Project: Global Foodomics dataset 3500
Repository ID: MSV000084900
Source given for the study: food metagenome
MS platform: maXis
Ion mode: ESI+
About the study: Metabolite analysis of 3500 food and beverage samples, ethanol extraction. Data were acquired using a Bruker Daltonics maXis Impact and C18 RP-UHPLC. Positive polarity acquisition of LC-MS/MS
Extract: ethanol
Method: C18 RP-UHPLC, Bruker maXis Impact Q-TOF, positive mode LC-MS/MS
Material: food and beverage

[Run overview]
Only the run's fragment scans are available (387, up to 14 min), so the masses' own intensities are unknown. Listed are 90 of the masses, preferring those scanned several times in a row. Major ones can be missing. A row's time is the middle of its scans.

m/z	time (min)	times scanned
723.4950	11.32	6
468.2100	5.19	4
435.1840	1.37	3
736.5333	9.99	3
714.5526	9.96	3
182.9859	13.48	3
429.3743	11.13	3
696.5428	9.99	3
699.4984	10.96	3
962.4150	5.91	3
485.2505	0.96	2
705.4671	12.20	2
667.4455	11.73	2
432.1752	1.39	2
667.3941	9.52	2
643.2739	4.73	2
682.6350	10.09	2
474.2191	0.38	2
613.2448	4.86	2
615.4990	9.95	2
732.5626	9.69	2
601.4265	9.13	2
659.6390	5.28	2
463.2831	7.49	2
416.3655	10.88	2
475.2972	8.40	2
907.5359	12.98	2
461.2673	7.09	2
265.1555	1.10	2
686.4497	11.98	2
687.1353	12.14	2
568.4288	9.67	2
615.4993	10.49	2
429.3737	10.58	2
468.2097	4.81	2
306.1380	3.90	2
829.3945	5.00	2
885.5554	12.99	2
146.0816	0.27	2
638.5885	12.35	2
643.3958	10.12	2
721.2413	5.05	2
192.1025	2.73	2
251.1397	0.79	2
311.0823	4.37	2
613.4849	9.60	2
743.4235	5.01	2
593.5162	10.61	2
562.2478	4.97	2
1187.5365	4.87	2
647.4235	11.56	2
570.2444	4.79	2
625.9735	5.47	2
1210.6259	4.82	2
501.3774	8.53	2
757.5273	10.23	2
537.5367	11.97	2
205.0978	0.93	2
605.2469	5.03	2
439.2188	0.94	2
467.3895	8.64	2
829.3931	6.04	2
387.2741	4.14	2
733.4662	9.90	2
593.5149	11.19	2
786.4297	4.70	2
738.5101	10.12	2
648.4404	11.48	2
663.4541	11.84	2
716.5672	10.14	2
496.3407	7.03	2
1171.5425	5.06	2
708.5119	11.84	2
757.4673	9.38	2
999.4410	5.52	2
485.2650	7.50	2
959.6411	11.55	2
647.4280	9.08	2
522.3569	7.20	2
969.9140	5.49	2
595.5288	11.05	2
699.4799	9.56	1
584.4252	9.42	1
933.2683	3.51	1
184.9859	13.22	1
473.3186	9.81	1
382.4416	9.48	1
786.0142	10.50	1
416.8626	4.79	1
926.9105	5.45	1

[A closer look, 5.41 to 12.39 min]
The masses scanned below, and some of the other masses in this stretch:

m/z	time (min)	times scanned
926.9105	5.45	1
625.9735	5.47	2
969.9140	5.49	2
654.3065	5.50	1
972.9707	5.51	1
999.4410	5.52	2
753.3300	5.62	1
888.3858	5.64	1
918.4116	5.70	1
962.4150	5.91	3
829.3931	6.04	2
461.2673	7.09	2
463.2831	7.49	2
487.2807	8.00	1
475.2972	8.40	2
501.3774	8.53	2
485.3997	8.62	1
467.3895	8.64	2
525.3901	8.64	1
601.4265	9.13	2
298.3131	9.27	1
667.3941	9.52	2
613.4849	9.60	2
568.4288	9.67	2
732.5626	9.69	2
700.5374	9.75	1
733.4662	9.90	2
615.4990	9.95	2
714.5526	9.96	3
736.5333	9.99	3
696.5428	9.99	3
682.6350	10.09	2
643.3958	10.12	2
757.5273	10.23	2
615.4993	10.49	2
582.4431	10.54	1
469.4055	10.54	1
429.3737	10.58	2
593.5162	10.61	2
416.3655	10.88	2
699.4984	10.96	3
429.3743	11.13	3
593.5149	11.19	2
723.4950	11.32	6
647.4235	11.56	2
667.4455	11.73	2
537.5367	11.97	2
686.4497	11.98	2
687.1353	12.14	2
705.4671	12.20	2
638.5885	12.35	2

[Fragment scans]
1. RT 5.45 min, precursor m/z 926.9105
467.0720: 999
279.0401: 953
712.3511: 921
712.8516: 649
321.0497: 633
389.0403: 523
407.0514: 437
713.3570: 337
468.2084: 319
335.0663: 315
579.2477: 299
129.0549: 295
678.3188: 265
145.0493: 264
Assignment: Unassigned.

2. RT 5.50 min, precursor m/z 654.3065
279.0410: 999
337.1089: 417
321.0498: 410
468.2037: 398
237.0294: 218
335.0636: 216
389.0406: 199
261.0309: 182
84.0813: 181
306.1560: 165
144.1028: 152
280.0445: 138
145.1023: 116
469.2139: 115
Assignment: Low-mass fragments fit 145.1023 C11H13+, 144.1028 C7H14NO2+, 84.0813 C5H10N+.

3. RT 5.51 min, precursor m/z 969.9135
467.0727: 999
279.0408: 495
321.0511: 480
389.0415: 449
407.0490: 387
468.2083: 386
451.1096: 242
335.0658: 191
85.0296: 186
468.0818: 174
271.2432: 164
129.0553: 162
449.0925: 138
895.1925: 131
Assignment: Low-mass fragments fit 129.0553 C6H9O3+, 85.0296 C4H5O2+.

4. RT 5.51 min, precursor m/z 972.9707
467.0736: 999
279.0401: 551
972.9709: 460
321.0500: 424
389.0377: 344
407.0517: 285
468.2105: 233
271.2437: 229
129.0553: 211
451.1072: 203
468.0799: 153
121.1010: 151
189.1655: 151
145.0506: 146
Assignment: Low-mass fragments fit 129.0553 C6H9O3+, 121.1010 C9H13+.

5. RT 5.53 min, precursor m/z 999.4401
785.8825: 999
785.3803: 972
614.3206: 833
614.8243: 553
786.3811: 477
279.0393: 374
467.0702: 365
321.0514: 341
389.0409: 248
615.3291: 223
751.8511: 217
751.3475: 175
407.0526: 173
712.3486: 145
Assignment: Not annotated.

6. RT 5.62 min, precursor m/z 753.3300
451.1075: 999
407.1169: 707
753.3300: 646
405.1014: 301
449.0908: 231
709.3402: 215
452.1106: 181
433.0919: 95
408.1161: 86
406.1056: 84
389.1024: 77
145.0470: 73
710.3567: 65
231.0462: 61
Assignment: Ion C35H54NaO16+, likely [M+Na]+ of C35H54O16; structure open.
Assigned peaks:
  753.3300 C35H54NaO16+ precursor
  709.3402 C34H54NaO14+ (CO2 lost)
  449.0908 C15H22NaO14+
  407.1169 C14H24NaO12+
  405.1014 C14H22NaO12+
  145.0470 C4H10NaO4+

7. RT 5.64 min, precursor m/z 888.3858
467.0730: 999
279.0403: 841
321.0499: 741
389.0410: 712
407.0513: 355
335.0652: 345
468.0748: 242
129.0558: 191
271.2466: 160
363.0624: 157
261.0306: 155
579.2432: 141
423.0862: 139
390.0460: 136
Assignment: Low-mass fragments fit 129.0558 C6H9O3+.

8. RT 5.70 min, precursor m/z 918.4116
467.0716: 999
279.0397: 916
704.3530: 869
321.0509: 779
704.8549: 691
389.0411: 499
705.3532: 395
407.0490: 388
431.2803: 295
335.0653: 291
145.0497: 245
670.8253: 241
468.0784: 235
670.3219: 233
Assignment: Unassigned.

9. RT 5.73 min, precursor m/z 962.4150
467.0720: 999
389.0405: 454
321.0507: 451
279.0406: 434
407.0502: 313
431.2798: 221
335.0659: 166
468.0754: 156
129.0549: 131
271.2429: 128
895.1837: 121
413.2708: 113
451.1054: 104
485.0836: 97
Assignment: Unknown.

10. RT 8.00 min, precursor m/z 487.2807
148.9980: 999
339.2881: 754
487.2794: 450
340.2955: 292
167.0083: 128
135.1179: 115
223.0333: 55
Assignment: Ion C23H45NaO7P+, likely [M+Na]+ of C23H45O7P; structure open. Class: Glycerophospholipids.
Assigned peaks:
  487.2794 C23H45NaO7P+ precursor
  339.2881 C19H40NaO3+
  167.0083 C2H9NaO5P+
  148.9980 C2H7NaO4P+
  135.1179 C10H15+
Chance of each structure for C23H45O7P [M+Na]+:
  CCCCCCCCC=CCCCCCCCC(=O)OCC(O)COP(=O)(O)OCC 0.45
  CCCCCCCCC=CCCCCCCCC(=O)OCC(O)COP(=O)(OC)OC 0.25
  something else 0.30

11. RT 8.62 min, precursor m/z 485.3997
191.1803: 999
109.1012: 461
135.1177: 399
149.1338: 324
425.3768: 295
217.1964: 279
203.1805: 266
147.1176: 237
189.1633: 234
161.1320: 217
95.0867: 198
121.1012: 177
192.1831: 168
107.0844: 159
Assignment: Ion C32H53O3+, likely [M+H]+ of C32H52O3; structure open. Class: Prenol lipids.
Assigned peaks:
  425.3768 C30H49O+ (C2H4O2 lost)
  217.1964 C16H25+
  203.1805 C15H23+
  191.1803 C14H23+
  189.1633 C14H21+
  161.1320 C12H17+
  149.1338 C11H17+
  147.1176 C11H15+
  135.1177 C10H15+
  121.1012 C9H13+
  109.1012 C8H13+
  95.0867 C7H11+

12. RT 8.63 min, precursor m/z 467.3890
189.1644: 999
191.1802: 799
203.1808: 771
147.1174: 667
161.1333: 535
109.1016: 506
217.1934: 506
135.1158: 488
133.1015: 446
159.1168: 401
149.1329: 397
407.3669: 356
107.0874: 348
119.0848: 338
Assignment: Elutes with scan 11, and the two masses fit one molecule, C32H52O3, as [M+H]+ there and [M+H-H2O]+ here. That would make the ion C32H51O2+.
Assigned peaks:
  407.3669 C30H47+ (C2H4O2 lost)
  203.1808 C15H23+
  191.1802 C14H23+
  189.1644 C14H21+
  161.1333 C12H17+
  159.1168 C12H15+
  149.1329 C11H17+
  147.1174 C11H15+
  133.1015 C10H13+
  109.1016 C8H13+

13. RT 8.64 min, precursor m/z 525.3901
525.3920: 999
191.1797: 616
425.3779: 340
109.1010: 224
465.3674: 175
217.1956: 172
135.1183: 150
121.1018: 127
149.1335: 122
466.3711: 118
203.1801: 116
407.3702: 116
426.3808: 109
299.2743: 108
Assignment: Neutral losses: C2H4O2 to 465.3674. Low-mass fragments fit 149.1335 C11H17+, 121.1018 C9H13+, 109.1010 C8H13+.

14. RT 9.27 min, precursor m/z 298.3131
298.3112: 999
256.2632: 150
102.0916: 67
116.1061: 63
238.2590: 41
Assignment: Ion C19H40NO+, likely [M+H]+ of C19H39NO; structure open. Class: Fatty Acyls.
Assigned peaks:
  298.3112 C19H40NO+ precursor
  256.2632 C16H34NO+ (C3H6 lost)
  102.0916 C5H12NO+

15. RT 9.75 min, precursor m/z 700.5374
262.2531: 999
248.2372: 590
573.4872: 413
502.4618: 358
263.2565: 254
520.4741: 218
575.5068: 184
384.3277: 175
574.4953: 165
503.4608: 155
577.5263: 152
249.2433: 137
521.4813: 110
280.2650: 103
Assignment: [M+H]+ of HexCer 33:2;O3, C39H73NO9.
Assigned peaks:
  575.5068 C37H67O4+
  574.4953 C37H66O4+•
  573.4872 C37H65O4+
  520.4741 C33H62NO3+
  503.4608 C37H59+
  502.4618 C33H60NO2+
  384.3277 C26H42NO+
  280.2650 C18H34NO+
  262.2531 C18H32N+
  248.2372 C17H30N+

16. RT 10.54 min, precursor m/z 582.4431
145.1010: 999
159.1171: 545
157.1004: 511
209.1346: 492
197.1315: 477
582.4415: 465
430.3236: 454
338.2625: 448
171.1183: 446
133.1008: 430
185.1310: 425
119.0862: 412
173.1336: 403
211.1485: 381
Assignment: Low-mass fragments fit 173.1336 C13H17+, 171.1183 C13H15+, 159.1171 C12H15+, 145.1010 C11H13+, 133.1008 C10H13+, 119.0862 C9H11+.

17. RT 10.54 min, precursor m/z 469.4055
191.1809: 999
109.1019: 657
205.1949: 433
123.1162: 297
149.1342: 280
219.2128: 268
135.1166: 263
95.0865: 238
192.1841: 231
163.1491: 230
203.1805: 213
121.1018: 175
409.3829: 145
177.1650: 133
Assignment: Ion C32H53O2+, likely [M+H]+ of C32H52O2; structure open. Class: Prenol lipids.
Assigned peaks:
  409.3829 C30H49+ (C2H4O2 lost)
  205.1949 C15H25+
  203.1805 C15H23+
  191.1809 C14H23+
  177.1650 C13H21+
  163.1491 C12H19+
  135.1166 C10H15+
  121.1018 C9H13+
  109.1019 C8H13+
  95.0865 C7H11+

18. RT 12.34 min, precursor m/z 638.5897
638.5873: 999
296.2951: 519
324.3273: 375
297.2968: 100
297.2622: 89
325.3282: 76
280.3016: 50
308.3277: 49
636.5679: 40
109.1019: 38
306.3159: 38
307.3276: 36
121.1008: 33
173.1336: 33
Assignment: Low-mass fragments fit 173.1336 C13H17+, 121.1008 C9H13+, 109.1019 C8H13+.

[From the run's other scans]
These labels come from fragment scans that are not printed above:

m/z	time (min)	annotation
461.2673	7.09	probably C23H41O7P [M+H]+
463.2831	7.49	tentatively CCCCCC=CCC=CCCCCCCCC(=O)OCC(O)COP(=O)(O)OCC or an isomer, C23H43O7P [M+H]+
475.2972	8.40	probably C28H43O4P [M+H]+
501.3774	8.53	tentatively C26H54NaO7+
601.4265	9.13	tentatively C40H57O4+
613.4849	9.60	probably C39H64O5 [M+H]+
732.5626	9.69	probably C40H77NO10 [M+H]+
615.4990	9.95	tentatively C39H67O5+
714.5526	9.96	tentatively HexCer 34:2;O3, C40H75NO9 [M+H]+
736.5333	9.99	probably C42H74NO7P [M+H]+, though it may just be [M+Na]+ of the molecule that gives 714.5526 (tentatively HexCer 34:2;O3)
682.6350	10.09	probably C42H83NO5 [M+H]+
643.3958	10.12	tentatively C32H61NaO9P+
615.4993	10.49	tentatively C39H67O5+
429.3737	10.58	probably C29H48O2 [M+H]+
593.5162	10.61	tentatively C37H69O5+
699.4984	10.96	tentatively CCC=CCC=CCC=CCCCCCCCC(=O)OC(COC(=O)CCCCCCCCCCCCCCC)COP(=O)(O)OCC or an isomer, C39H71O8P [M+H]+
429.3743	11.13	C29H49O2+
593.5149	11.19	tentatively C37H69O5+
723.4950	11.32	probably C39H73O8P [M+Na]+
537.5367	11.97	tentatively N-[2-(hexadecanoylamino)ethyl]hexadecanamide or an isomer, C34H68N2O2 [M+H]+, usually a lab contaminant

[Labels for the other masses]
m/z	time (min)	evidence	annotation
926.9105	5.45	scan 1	not assigned
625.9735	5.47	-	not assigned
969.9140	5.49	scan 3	not assigned
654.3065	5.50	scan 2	not assigned
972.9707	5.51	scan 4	not assigned
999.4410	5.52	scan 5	not assigned
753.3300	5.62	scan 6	probably C35H54O16 [M+Na]+
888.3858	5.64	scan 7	not assigned
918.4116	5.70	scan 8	not assigned
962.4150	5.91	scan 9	not assigned
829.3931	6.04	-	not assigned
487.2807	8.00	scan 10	probably C23H45O7P [M+Na]+
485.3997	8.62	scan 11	probably C32H52O3 [M+H]+
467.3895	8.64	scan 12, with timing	probably [M+H-H2O]+ of the molecule that gives 485.3997 (C32H52O3)
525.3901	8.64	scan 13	not assigned
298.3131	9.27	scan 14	probably C19H39NO [M+H]+
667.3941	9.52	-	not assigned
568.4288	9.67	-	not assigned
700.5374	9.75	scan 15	HexCer 33:2;O3, C39H73NO9 [M+H]+
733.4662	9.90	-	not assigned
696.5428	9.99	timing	probably [M+H-H2O]+ of the molecule that gives 714.5526 (tentatively HexCer 34:2;O3)
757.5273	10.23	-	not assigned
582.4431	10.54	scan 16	not assigned
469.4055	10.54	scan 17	probably C32H52O2 [M+H]+
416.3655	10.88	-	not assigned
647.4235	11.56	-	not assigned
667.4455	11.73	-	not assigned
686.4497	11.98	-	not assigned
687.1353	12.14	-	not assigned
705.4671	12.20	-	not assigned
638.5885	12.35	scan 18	not assigned

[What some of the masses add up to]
- At 8.62 min, 2 masses probably come from one molecule, C32H52O3: 485.3997 [M+H]+ and 467.3895 [M+H-H2O]+.
- At 9.96 min, 2 masses probably come from one molecule, tentatively HexCer 34:2;O3 (C40H75NO9): 714.5526 [M+H]+ and 696.5428 [M+H-H2O]+.